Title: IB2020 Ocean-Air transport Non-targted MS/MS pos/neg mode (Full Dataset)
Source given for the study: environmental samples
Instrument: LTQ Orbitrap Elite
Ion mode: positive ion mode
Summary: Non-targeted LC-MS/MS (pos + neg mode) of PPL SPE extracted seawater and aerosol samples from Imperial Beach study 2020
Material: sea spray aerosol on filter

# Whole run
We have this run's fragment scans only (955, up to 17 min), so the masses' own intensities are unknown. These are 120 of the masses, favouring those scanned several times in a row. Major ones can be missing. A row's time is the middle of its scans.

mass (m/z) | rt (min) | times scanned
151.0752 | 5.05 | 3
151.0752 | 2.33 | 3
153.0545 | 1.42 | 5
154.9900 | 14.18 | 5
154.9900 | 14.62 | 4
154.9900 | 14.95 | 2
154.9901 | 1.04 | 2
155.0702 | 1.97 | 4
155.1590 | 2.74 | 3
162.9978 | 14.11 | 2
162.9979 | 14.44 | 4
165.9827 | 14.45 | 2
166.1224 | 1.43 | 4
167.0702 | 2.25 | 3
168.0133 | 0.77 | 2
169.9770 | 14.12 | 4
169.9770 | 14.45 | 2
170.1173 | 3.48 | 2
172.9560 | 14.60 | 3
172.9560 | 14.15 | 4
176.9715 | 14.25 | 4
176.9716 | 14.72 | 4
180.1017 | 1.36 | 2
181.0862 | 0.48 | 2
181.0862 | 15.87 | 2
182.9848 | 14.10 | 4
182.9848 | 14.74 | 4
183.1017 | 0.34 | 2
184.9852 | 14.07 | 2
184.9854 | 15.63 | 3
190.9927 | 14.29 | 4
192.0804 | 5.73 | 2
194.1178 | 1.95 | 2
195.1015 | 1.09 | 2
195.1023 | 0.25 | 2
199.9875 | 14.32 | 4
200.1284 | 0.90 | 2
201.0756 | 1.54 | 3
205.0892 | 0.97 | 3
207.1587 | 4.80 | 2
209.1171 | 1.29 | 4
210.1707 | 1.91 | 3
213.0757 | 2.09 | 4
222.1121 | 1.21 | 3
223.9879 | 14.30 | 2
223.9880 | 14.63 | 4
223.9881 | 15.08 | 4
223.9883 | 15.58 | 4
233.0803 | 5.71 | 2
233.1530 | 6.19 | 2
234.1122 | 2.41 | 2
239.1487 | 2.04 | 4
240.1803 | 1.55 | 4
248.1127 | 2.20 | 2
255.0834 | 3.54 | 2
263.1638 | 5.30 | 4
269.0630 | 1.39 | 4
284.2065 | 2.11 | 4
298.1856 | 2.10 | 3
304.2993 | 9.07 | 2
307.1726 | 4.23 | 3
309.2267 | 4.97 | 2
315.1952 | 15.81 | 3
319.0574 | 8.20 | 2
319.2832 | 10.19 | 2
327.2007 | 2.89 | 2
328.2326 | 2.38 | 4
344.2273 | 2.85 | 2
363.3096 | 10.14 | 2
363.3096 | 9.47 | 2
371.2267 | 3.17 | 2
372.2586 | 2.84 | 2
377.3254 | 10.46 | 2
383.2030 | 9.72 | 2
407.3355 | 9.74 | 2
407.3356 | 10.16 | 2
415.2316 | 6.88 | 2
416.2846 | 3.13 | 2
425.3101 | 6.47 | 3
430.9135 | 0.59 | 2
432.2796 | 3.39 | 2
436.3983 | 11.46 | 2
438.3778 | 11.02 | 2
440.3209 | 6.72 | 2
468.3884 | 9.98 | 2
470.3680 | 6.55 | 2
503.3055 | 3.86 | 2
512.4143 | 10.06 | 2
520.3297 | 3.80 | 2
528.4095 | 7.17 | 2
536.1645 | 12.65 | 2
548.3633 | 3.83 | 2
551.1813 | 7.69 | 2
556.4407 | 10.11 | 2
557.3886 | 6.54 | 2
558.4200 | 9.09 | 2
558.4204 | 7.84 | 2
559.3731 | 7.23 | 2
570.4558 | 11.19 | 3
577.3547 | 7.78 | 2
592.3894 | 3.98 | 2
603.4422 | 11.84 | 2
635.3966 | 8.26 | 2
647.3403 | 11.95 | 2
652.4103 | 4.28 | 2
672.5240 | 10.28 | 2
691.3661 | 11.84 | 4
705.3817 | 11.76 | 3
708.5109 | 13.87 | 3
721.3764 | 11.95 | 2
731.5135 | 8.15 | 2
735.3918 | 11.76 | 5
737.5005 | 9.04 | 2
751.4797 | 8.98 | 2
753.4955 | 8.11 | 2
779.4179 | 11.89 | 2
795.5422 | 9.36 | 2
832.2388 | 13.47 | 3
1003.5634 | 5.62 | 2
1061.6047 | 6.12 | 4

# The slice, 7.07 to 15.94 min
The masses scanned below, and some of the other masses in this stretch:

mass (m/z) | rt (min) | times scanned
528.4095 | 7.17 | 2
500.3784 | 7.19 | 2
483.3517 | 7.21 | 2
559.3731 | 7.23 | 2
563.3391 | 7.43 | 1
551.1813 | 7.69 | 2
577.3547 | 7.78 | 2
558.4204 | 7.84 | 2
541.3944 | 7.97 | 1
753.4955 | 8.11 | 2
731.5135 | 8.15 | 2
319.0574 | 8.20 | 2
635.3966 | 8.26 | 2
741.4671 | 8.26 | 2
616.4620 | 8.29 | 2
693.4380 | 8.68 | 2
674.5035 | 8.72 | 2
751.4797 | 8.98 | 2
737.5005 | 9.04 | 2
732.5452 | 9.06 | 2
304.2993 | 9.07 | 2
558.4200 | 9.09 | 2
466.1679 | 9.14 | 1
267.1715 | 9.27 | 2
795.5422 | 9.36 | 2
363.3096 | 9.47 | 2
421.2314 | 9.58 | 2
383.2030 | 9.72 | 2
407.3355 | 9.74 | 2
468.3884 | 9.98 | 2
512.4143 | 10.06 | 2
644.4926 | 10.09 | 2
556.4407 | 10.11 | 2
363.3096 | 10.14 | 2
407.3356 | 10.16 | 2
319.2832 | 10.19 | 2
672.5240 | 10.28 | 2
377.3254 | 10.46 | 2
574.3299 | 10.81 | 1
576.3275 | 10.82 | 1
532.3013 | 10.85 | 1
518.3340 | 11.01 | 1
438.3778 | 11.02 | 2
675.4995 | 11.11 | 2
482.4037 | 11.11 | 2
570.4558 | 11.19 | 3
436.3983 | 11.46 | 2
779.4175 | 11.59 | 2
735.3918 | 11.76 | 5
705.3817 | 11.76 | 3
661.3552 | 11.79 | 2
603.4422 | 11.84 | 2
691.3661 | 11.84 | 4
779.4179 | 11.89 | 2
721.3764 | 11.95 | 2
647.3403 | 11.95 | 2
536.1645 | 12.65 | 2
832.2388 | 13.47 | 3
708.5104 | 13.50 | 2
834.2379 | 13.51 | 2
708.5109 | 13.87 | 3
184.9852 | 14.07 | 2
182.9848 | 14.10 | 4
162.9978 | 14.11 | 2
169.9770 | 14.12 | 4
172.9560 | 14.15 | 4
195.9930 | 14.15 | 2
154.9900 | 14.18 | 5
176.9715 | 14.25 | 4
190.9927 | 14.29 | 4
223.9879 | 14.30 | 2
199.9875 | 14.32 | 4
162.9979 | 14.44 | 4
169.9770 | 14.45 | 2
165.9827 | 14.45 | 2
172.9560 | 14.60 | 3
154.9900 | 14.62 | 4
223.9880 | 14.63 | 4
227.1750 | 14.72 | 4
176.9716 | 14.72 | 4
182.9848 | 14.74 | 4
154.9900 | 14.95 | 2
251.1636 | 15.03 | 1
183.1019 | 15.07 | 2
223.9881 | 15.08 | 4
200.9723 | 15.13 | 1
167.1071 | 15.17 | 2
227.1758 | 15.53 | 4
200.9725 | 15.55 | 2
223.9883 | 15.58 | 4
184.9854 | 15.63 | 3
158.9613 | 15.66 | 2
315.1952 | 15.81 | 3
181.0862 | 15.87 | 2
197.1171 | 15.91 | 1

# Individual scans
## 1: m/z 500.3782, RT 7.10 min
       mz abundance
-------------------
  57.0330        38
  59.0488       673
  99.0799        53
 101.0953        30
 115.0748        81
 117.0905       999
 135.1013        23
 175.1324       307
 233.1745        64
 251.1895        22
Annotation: Likely PPG (8), CC(O)COC(C)COC(C)COC(C)COC(C)COC(C)COC(C)COC(C)CO (C24H50O9, [M+NH4]+). Class: Organooxygen compounds.
Fragment ions: 233.1745: C12H25O4+; 175.1324: C9H19O3+; 117.0905: C6H13O2+; 115.0748: C6H11O2+; 99.0799: C6H11O+; 59.0488: C3H7O+
Ranked candidates for C24H50O9 [M+NH4]+: PPG (8), CC(O)COC(C)COC(C)COC(C)COC(C)COC(C)COC(C)COC(C)CO (0.72); CC(O)COC(C)COC(C)COC(C)COCC(C)OCC(C)OCC(C)OCC(C)O (0.06); not listed (0.22)

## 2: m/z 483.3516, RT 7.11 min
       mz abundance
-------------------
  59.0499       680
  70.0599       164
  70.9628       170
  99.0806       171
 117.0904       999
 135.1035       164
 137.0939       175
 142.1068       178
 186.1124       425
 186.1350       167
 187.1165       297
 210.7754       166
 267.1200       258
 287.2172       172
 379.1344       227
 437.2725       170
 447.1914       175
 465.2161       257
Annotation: Likely PPG (8), CC(O)COC(C)COC(C)COC(C)COC(C)COC(C)COC(C)COC(C)CO (C24H50O9, [M+H]+).

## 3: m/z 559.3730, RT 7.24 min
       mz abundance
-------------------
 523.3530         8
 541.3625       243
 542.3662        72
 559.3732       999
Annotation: Ion formula probably C32H51N2O6+.
Fragment ions: 559.3732: C32H51N2O6+ precursor; 541.3625: C32H49N2O5+ loss of H2O
Ranked candidates for C32H50N2O6 [M+H]+: CC1CC(C)CC(C)C(O)C(C#N)=CC=CCC(C2CCCC2C(=O)N2CCOCC2)OC(=O)CC(O)C(C)C1 (0.12); CC1(C)CC(C(CC(=O)O)NC(=O)CON=C2C=C3CCC4C(CCC5(C)C4CCC5(C)O)C3(C)CC2)CCO1 (0.04); not listed (0.84)

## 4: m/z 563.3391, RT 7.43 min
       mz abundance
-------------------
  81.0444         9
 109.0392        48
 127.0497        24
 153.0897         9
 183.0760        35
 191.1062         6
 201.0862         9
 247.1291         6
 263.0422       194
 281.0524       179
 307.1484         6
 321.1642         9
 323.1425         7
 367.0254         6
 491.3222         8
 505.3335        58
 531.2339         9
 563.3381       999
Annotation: Ion formula probably C26H52NaO11+. Another ion of the same compound would help confirm this.

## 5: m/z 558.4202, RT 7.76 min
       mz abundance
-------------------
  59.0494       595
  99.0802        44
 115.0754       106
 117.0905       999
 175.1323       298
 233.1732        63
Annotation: Likely PPG (9), CC(O)COC(C)COC(C)COC(C)COC(C)COC(C)COC(C)COC(C)COC(C)CO (C27H56O10, [M+NH4]+). Class: Organooxygen compounds.
Fragment ions: 233.1732: C12H25O4+; 175.1323: C9H19O3+; 117.0905: C6H13O2+; 115.0754: C6H11O2+; 99.0802: C6H11O+; 59.0494: C3H7O+
Ranked candidates for C27H56O10 [M+NH4]+: PPG (9), CC(O)COC(C)COC(C)COC(C)COC(C)COC(C)COC(C)COC(C)COC(C)CO (0.86); not listed (0.14)

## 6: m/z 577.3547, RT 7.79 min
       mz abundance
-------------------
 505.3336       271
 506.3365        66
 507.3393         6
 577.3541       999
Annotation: Likely formula C27H54O11 ([M+Na]+, ion C27H54NaO11+). Class: Organooxygen compounds. Another ion of the same compound would help confirm this.
Fragment ions: 577.3541: C27H54NaO11+ precursor; 505.3336: C24H50NaO9+ loss of C3H4O2

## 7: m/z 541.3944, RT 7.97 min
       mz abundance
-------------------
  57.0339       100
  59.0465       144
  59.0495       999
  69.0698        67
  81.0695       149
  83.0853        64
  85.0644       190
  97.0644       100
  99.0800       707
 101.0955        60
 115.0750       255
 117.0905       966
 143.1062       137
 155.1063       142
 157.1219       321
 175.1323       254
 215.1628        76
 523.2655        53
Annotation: Likely PPG (9), CC(O)COC(C)COC(C)COC(C)COC(C)COC(C)COC(C)COC(C)COC(C)CO (C27H56O10, [M+H]+). Class: Organooxygen compounds.
Fragment ions: 215.1628: C12H23O3+; 175.1323: C9H19O3+; 157.1219: C9H17O2+; 155.1063: C9H15O2+; 143.1062: C8H15O2+; 117.0905: C6H13O2+; 115.0750: C6H11O2+; 101.0955: C6H13O+; 99.0800: C6H11O+; 97.0644: C6H9O+; 85.0644: C5H9O+; 83.0853: C6H11+; 81.0695: C6H9+; 69.0698: C5H9+; 59.0495: C3H7O+; 57.0339: C3H5O+
Ranked candidates for C27H56O10 [M+H]+: PPG (9), CC(O)COC(C)COC(C)COC(C)COC(C)COC(C)COC(C)COC(C)COC(C)CO (0.73); not listed (0.27)

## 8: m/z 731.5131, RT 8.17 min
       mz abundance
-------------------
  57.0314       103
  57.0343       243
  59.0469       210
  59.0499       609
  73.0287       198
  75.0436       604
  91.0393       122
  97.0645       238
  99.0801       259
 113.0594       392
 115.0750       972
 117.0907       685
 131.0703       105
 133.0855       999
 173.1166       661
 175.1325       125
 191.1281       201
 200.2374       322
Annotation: Likely formula C36H74O14 ([M+H]+, ion C36H75O14+).
Fragment ions: 191.1281: C9H19O4+; 175.1325: C9H19O3+; 173.1166: C9H17O3+; 133.0855: C6H13O3+; 131.0703: C6H11O3+; 117.0907: C6H13O2+; 115.0750: C6H11O2+; 113.0594: C6H9O2+; 99.0801: C6H11O+; 97.0645: C6H9O+; 91.0393: C3H7O3+; 75.0436: C3H7O2+; 73.0287: C3H5O2+; 59.0499: C3H7O+; 57.0343: C3H5O+

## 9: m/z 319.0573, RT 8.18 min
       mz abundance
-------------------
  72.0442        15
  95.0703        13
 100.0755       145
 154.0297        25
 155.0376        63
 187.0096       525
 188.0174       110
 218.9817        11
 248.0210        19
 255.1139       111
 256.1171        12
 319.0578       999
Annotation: Likely formula C10H20N2O2S3 ([M+Na]+, ion C10H20N2NaO2S3+).
Fragment ions: 319.0578: C10H20N2NaO2S3+ precursor; 255.1139: C10H20N2NaO2S+ loss of S2; 188.0174: C5H11NNaOS2+; 154.0297: C5H9NNaOS+; 100.0755: C5H10NO+
Ranked candidates for C10H20N2O2S3 [M+Na]+: CCN(CC)C(=O)SSSC(=O)N(CC)CC (in silico) (0.20); not listed (0.80)

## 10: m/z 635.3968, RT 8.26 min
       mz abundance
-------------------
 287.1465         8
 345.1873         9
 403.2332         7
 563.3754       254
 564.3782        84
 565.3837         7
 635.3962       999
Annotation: Ion formula probably C30H60NaO12+. Another ion of the same compound would help confirm this.
Fragment ions: 635.3962: C30H60NaO12+ precursor; 563.3754: C27H56NaO10+ loss of C3H4O2

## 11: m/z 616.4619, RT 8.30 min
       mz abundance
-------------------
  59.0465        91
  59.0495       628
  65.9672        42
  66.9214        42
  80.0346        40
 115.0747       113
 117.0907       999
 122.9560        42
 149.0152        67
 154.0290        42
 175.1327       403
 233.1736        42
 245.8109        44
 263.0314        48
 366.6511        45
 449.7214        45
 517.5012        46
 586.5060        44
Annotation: Tentatively PPG (10), CC(O)COC(C)COC(C)COC(C)COC(C)COC(C)COC(C)COC(C)COC(C)COC(C)CO (C30H62O11, [M+NH4]+). Class: Organooxygen compounds.
Fragment ions: 233.1736: C12H25O4+; 175.1327: C9H19O3+; 117.0907: C6H13O2+; 115.0747: C6H11O2+; 59.0495: C3H7O+
Ranked candidates for C30H62O11 [M+NH4]+: PPG (10), CC(O)COC(C)COC(C)COC(C)COC(C)COC(C)COC(C)COC(C)COC(C)COC(C)CO (0.63); CC(O)COC(C)COC(C)COC(C)COC(C)COCC(C)OCC(C)OCC(C)OCC(C)OCC(C)O (0.07); not listed (0.30)

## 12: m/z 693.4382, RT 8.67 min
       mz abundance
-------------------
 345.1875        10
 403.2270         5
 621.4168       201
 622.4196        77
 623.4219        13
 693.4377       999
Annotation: Likely formula C33H66O13 ([M+Na]+, ion C33H66NaO13+). Another ion of the same compound would help confirm this.
Fragment ions: 693.4377: C33H66NaO13+ precursor; 621.4168: C30H62NaO11+ loss of C3H4O2; 345.1875: C15H30NaO7+

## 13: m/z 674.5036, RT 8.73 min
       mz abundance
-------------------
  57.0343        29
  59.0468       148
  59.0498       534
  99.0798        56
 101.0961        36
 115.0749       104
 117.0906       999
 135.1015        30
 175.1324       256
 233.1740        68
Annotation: Likely PPG (11), CC(O)COC(C)COC(C)COC(C)COC(C)COC(C)COC(C)COC(C)COC(C)COC(C)COC(C)CO (C33H68O12, [M+NH4]+). Class: Organooxygen compounds.
Fragment ions: 233.1740: C12H25O4+; 175.1324: C9H19O3+; 117.0906: C6H13O2+; 115.0749: C6H11O2+; 99.0798: C6H11O+; 59.0498: C3H7O+
Ranked candidates for C33H68O12 [M+NH4]+: PPG (11), CC(O)COC(C)COC(C)COC(C)COC(C)COC(C)COC(C)COC(C)COC(C)COC(C)COC(C)CO (0.88); not listed (0.12)

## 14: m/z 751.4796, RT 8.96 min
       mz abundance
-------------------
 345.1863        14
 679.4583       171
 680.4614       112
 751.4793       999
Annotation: Ion formula probably C44H68N2O6P+. This scan alone may not settle the call.
Fragment ions: 751.4793: C44H68N2O6P+ precursor; 679.4583: C41H64N2O4P+ loss of C3H4O2

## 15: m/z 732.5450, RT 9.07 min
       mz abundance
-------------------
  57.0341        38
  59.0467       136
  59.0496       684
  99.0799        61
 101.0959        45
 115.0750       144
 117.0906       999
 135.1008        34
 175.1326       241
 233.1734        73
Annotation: Likely PPG (12), CC(O)COC(C)COC(C)COC(C)COC(C)COC(C)COC(C)COC(C)COC(C)COC(C)COC(C)COC(C)CO (C36H74O13, [M+NH4]+). Class: Organooxygen compounds.
Fragment ions: 233.1734: C12H25O4+; 175.1326: C9H19O3+; 117.0906: C6H13O2+; 115.0750: C6H11O2+; 101.0959: C6H13O+; 99.0799: C6H11O+; 59.0496: C3H7O+
Ranked candidates for C36H74O13 [M+NH4]+: PPG (12), CC(O)COC(C)COC(C)COC(C)COC(C)COC(C)COC(C)COC(C)COC(C)COC(C)COC(C)COC(C)CO (0.88); not listed (0.12)

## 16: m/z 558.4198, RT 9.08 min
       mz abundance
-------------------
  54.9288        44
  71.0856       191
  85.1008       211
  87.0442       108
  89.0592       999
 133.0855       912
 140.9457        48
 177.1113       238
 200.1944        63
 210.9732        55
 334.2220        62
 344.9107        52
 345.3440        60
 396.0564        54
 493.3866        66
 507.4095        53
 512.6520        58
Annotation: Tentatively CCCCCCCCCOCCOCCOCCOCCOCCOCCOCCOCCOCCO (C27H56O10, [M+NH4]+). Class: Organooxygen compounds.
Fragment ions: 177.1113: C8H17O4+; 133.0855: C6H13O3+; 89.0592: C4H9O2+; 87.0442: C4H7O2+; 85.1008: C6H13+; 71.0856: C5H11+
Ranked candidates for C27H56O10 [M+NH4]+: CCCCCCCCCOCCOCCOCCOCCOCCOCCOCCOCCOCCO (0.53); not listed (0.47)

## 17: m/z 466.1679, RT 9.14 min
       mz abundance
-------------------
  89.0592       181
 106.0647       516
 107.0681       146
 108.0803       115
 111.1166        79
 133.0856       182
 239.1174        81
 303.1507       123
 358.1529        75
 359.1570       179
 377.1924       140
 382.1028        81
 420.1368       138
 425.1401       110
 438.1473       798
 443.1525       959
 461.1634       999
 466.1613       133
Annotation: Fragments with one fitting formula: 133.0856 C6H13O3+, 111.1166 C8H15+, 108.0803 C7H10N+, 106.0647 C7H8N+, 89.0592 C4H9O2+. Commonly read as 133.0856 (polyethylene glycol unit), 89.0592 (polyethylene glycol unit), though other structures fit. No formula scored well. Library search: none.

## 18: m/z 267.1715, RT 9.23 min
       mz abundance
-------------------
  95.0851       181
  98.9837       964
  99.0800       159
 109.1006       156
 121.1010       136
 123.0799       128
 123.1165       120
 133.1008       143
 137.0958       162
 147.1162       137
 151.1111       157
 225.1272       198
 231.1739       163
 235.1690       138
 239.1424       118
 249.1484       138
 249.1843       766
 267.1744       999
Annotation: Fragments with one fitting formula: 151.1111 C10H15O+, 147.1162 C11H15+, 137.0958 C9H13O+, 133.1008 C10H13+, 123.1165 C9H15+, 123.0799 C8H11O+, 121.1010 C9H13+, 109.1006 C8H13+, 99.0800 C6H11O+, 95.0851 C7H11+. No formula scored well. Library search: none.

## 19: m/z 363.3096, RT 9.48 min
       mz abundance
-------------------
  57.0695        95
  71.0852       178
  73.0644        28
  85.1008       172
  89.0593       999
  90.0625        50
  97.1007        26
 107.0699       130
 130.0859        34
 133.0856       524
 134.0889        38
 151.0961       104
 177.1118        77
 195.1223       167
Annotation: [M+H]+ of C20H42O5; a weak lead is 3,6,9,12-Tetraoxatetracosan-1-ol, CCCCCCCCCCCCOCCOCCOCCOCCO or something close to it. Class: Organooxygen compounds.
Fragment ions: 195.1223: C8H19O5+; 151.0961: C6H15O4+; 107.0699: C4H11O3+; 85.1008: C6H13+; 71.0852: C5H11+; 57.0695: C4H9+

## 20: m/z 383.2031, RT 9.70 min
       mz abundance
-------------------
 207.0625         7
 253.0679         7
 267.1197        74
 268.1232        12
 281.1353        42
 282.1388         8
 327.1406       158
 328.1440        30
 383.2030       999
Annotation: Likely Tributyl citrate, CCCCOC(=O)CC(O)(CC(=O)OCCCC)C(=O)OCCCC (C18H32O7, [M+Na]+). Class: Carboxylic acids and derivatives.
Fragment ions: 383.2030: C18H32NaO7+ precursor; 327.1406: C14H24NaO7+ loss of C4H8; 281.1353: C13H22NaO5+; 267.1197: C12H20NaO5+; 253.0679: C10H14NaO6+; 207.0625: C9H12NaO4+
Ranked candidates for C18H32O7 [M+Na]+: Tributyl citrate, CCCCOC(=O)CC(O)(CC(=O)OCCCC)C(=O)OCCCC (0.86); tris(2-methylpropyl) 2-hydroxypropane-1,2,3-tricarboxylate, CC(C)COC(=O)CC(O)(CC(=O)OCC(C)C)C(=O)OCC(C)C (0.06); not listed (0.08)

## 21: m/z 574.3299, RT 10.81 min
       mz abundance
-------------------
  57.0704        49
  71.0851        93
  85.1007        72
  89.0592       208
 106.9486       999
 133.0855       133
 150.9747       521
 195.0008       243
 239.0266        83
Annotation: Ion formula probably C26H57BrNO7+.
Fragment ions: 239.0266: C8H16BrO3+; 195.0008: C6H12BrO2+; 150.9747: C4H8BrO+; 106.9486: C2H4Br+; 85.1007: C6H13+; 71.0851: C5H11+; 57.0704: C4H9+

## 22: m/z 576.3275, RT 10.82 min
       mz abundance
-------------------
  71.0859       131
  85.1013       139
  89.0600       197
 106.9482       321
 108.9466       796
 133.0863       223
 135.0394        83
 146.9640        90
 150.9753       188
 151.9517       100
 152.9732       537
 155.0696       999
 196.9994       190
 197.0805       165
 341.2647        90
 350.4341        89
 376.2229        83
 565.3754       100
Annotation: Fragments with one fitting formula: 155.0696 C8H11O3+, 89.0600 C4H9O2+, 85.1013 C6H13+, 71.0859 C5H11+. Commonly read as 89.0600 (polyethylene glycol unit), though other structures fit. No formula scored well. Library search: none.

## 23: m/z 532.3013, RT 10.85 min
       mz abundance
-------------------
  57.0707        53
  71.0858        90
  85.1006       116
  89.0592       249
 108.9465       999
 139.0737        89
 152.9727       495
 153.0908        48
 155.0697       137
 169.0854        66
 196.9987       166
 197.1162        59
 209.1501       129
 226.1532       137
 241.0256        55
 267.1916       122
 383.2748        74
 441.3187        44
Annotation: Fragments with one fitting formula: 155.0697 C8H11O3+, 89.0592 C4H9O2+, 85.1006 C6H13+, 71.0858 C5H11+. Commonly read as 89.0592 (polyethylene glycol unit), though other structures fit. No formula scored well. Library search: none.

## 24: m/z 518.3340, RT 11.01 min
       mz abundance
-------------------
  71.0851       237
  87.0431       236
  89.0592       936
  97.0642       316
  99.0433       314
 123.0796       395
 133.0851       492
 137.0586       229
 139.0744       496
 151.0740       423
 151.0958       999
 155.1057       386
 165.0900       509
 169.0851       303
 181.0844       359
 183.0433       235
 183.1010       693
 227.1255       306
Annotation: Fragments with one fitting formula: 155.1057 C9H15O2+, 151.0958 C6H15O4+, 133.0851 C6H13O3+, 123.0796 C8H11O+, 99.0433 C5H7O2+, 97.0642 C6H9O+, 89.0592 C4H9O2+, 71.0851 C5H11+. Commonly read as 133.0851 (polyethylene glycol unit), 89.0592 (polyethylene glycol unit), though other structures fit. No formula scored well. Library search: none.

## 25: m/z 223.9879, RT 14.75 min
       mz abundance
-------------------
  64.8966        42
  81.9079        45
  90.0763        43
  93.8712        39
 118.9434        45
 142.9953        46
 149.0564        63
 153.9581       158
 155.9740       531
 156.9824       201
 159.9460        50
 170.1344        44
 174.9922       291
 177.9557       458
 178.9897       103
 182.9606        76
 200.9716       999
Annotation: Reads as inorganic or metal-containing ion.

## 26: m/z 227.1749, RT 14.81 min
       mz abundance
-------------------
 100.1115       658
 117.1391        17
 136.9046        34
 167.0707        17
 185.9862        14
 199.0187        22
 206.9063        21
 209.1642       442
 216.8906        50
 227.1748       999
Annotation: The ion is C12H23N2O2+. This scan alone may not settle the call.
Fragment ions: 227.1748: C12H23N2O2+ precursor; 209.1642: C12H21N2O+ loss of H2O; 100.1115: C6H14N+
Ranked candidates for C12H22N2O2 [M+H]+: 1,8-diazacyclotetradecane-2,7-dione, O=C1CCCCC(=O)NCCCCCCN1 (0.16); not listed (0.84)

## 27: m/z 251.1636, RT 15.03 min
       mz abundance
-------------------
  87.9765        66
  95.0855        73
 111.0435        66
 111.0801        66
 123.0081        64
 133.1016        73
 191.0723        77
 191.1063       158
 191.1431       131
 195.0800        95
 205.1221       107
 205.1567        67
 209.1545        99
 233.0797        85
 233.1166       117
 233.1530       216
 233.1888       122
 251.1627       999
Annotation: The ion is C15H23O3+.

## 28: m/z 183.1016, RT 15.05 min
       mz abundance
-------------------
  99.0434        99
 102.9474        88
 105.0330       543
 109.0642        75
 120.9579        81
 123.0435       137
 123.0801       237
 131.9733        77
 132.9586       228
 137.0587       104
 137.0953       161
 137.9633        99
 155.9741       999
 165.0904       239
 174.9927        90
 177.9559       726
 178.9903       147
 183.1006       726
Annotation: The ion is C10H15O3+. This scan alone may not settle the call.

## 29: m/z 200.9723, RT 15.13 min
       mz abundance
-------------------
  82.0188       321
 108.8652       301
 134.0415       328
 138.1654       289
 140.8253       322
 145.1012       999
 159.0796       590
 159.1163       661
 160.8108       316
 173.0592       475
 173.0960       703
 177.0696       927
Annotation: Reads as inorganic or metal-containing ion. This scan alone may not settle the call.

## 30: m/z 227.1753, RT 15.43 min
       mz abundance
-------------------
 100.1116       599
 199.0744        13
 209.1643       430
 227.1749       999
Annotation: Likely formula C12H22N2O2 ([M+H]+, ion C12H23N2O2+).
Fragment ions: 227.1749: C12H23N2O2+ precursor; 209.1643: C12H21N2O+ loss of H2O; 100.1116: C6H14N+
Ranked candidates for C12H22N2O2 [M+H]+: 1,8-diazacyclotetradeca-7,14-diene-7,14-diol, OC1=NCCCCCC(O)=NCCCCC1 (0.26); 1,8-diazacyclotetradecane-2,7-dione, O=C1CCCCC(=O)NCCCCCCN1 (0.11); 6-(3,4,5,6-tetrahydro-2H-azepin-7-ylamino)hexanoic acid, O=C(O)CCCCCNC1=NCCCCC1 (0.06); not listed (0.57)

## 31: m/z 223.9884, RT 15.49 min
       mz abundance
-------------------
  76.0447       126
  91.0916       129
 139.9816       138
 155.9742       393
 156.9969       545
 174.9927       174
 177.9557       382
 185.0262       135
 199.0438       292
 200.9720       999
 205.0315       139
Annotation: Reads as inorganic or metal-containing ion.

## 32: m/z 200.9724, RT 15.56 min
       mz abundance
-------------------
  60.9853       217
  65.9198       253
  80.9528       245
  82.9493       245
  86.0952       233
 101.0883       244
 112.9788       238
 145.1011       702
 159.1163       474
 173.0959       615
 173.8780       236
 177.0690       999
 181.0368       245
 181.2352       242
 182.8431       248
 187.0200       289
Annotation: No formula scored well. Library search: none.

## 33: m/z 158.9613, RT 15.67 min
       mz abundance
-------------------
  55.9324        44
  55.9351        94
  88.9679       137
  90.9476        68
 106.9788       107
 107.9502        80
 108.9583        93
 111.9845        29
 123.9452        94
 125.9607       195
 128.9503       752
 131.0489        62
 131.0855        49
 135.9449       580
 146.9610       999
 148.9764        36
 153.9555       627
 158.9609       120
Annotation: Reads as salt cluster ion.

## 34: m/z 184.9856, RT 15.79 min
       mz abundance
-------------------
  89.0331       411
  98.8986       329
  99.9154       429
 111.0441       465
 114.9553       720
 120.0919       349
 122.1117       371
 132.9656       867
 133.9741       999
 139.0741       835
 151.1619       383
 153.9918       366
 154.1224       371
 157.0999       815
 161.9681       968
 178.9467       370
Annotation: Reads as inorganic or metal-containing ion. This scan alone may not settle the call.

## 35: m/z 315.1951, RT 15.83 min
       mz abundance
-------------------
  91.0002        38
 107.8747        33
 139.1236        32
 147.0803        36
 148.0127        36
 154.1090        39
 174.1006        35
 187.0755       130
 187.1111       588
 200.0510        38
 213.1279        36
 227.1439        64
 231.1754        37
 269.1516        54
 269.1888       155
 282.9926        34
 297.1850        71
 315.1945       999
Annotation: Tentatively CC(C)c1ccc2c(c1)C(=O)CC1C(C)(C(=O)O)CCCC21C (C20H26O3, [M+H]+). Class: Prenol lipids. This scan alone may not settle the call.
Fragment ions: 315.1945: C20H27O3+ precursor; 297.1850: C20H25O2+ loss of H2O; 269.1888: C19H25O+ loss of CH2O2; 187.1111: C13H15O+; 187.0755: C12H11O2+; 147.0803: C10H11O+
Ranked candidates for C20H26O3 [M+H]+: CC(C)c1ccc2c(c1)C(=O)CC1C(C)(C(=O)O)CCCC21C (0.60); CC(C)c1ccc2c(c1)CC(=O)C1C(C)(C(=O)O)CCCC21C (0.05); CC(C)c1ccc2c(c1)C(=O)CC1C(C)(OC=O)CCCC21C (0.03); CC(C)c1ccc2c(c1)C(=O)CC1(C)C(C(=O)O)CCCC21C (0.03); not listed (0.29)

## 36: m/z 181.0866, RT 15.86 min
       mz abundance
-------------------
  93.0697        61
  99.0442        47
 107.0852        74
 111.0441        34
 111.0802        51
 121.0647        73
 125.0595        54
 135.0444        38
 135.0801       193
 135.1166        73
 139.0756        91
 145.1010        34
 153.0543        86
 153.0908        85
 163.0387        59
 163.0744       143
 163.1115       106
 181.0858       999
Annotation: Losses from the precursor: CO to 153.0908, C2H4 to 153.0543, C2H2O to 139.0756, CH2O2 to 135.0801. Fragments with one fitting formula: 153.0908 C9H13O2+, 153.0543 C8H9O3+, 135.0801 C9H11O+, 125.0595 C7H9O2+, 121.0647 C8H9O+, 111.0802 C7H11O+, 111.0441 C6H7O2+, 107.0852 C8H11+, 99.0442 C5H7O2+, 93.0697 C7H9+. No formula scored well. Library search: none.

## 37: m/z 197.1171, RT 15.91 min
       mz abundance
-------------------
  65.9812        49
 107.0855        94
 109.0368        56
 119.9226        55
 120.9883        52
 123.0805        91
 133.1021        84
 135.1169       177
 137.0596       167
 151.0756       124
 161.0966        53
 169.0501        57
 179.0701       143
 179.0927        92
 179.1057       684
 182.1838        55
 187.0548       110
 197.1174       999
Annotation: Tentatively Loliolide, CC1(C)CC(O)CC2(C)OC(=O)C=C12 (C11H16O3, [M+H]+). This scan alone may not settle the call.
Fragment ions: 197.1174: C11H17O3+ precursor; 179.1057: C11H15O2+ loss of H2O; 151.0756: C9H11O2+ loss of C2H6O; 137.0596: C8H9O2+ loss of C3H8O; 135.1169: C10H15+ loss of CH2O3; 123.0805: C8H11O+ loss of C3H6O2; 107.0855: C8H11+ loss of C3H6O3
Ranked candidates for C11H16O3 [M+H]+: Loliolide, CC1(C)CC(O)CC2(C)OC(=O)C=C12 (0.62); not listed (0.38)

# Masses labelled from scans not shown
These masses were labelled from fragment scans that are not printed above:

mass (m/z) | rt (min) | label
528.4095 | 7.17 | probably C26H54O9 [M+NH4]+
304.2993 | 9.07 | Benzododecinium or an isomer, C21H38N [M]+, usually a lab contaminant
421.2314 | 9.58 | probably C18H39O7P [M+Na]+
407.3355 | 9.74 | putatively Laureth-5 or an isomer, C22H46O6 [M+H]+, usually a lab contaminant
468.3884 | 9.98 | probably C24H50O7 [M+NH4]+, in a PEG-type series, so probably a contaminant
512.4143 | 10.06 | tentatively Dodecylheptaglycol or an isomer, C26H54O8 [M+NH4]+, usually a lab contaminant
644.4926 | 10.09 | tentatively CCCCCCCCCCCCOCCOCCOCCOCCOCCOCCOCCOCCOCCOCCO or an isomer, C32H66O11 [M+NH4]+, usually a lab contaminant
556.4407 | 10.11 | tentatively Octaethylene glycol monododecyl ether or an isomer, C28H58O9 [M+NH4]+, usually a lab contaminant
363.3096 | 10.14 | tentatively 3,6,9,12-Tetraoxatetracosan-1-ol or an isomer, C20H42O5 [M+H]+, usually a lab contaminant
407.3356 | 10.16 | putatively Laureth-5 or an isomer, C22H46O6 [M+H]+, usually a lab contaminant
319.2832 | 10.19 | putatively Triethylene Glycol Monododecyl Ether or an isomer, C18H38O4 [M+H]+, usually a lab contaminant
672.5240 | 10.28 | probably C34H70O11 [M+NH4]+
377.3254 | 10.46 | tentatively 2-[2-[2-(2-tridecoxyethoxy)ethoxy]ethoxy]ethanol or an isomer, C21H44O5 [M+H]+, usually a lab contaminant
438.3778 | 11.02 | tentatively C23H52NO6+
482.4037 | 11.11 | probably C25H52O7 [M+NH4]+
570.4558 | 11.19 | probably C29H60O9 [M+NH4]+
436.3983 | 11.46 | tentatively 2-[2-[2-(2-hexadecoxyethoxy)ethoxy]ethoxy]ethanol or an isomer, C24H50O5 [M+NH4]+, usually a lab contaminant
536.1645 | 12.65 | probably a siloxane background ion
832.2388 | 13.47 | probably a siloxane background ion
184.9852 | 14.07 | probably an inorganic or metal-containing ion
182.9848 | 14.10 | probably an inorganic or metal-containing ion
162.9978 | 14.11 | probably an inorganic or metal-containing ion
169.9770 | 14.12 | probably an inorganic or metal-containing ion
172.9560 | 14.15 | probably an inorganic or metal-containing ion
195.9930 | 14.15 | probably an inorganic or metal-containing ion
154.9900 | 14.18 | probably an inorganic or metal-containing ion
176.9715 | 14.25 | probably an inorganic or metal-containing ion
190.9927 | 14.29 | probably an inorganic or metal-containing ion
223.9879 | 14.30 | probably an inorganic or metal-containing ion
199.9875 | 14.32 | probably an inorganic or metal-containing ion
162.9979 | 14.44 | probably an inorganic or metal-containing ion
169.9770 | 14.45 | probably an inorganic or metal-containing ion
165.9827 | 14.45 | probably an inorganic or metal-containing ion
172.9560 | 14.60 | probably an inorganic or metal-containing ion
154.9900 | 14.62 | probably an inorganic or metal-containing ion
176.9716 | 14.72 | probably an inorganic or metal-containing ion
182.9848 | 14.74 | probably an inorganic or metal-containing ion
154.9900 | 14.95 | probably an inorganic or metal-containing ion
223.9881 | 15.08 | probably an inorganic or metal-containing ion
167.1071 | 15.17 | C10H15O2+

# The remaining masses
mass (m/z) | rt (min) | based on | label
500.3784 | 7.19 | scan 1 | likely PPG (8), C24H50O9 [M+NH4]+, usually a lab contaminant
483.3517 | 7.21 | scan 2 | likely PPG (8), C24H50O9 [M+H]+, usually a lab contaminant
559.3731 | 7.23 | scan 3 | tentatively C32H51N2O6+
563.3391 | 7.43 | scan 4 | tentatively C26H52NaO11+
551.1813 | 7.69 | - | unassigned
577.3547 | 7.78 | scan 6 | probably C27H54O11 [M+Na]+
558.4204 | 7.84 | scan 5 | likely PPG (9), C27H56O10 [M+NH4]+, usually a lab contaminant
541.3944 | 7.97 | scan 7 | likely PPG (9), C27H56O10 [M+H]+, usually a lab contaminant
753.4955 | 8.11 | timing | probably [M+Na]+ of the molecule that gives 731.5135 (C36H74O14)
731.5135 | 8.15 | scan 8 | probably C36H74O14 [M+H]+
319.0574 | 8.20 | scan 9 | probably C10H20N2O2S3 [M+Na]+
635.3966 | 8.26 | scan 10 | tentatively C30H60NaO12+
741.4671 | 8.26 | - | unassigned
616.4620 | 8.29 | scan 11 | tentatively PPG (10), C30H62O11 [M+NH4]+, usually a lab contaminant
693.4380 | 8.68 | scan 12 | probably C33H66O13 [M+Na]+
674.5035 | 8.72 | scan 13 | likely PPG (11), C33H68O12 [M+NH4]+, usually a lab contaminant
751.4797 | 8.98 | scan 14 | tentatively C44H68N2O6P+
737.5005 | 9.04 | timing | probably [M+Na]+ of the molecule that gives 732.5452 (likely PPG (12)), usually a lab contaminant
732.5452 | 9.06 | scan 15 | likely PPG (12), C36H74O13 [M+NH4]+, usually a lab contaminant
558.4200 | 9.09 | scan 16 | tentatively CCCCCCCCCOCCOCCOCCOCCOCCOCCOCCOCCOCCO, C27H56O10 [M+NH4]+, usually a lab contaminant
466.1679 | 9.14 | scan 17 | unassigned
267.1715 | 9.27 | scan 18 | unassigned
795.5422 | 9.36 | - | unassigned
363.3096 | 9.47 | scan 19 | tentatively 3,6,9,12-Tetraoxatetracosan-1-ol or an isomer, C20H42O5 [M+H]+, usually a lab contaminant
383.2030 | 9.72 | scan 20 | likely Tributyl citrate, C18H32O7 [M+Na]+, usually a lab contaminant
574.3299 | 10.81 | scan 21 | tentatively C26H57BrNO7+
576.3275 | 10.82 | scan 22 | unassigned
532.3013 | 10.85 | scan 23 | unassigned
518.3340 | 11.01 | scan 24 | unassigned
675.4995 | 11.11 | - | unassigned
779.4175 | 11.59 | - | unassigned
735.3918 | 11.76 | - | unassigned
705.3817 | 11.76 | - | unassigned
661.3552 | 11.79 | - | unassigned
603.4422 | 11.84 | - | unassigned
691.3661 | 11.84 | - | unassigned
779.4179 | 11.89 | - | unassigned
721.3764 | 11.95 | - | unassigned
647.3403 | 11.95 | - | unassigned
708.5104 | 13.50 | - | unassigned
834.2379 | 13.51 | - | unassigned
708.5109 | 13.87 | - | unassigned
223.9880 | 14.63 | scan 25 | probably an inorganic or metal-containing ion
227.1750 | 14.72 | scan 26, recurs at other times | probably C12H23N2O2+ (perhaps background, or a peak's tail)
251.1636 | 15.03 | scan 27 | probably C15H23O3+
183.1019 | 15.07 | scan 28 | probably C10H15O3+
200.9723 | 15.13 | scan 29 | probably an inorganic or metal-containing ion
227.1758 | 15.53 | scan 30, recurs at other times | probably C12H22N2O2 [M+H]+ (perhaps background, or a peak's tail)
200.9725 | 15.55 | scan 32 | unassigned
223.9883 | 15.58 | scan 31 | probably an inorganic or metal-containing ion
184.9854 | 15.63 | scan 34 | probably an inorganic or metal-containing ion
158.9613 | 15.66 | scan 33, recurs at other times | probably a salt cluster ion (perhaps background, or a peak's tail)
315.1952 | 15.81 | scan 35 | tentatively CC(C)c1ccc2c(c1)C(=O)CC1C(C)(C(=O)O)CCCC21C, C20H26O3 [M+H]+
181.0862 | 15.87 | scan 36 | unassigned
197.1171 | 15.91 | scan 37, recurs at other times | tentatively Loliolide, C11H16O3 [M+H]+ (perhaps background, or a peak's tail)

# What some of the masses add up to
- At 8.15 min, 2 masses probably come from one molecule, C36H74O14: 731.5135 [M+H]+ and 753.4955 [M+Na]+.
- At 9.06 min, 2 masses probably come from one molecule, likely PPG (12) (C36H74O13), usually a lab contaminant: 732.5452 [M+NH4]+ and 737.5005 [M+Na]+.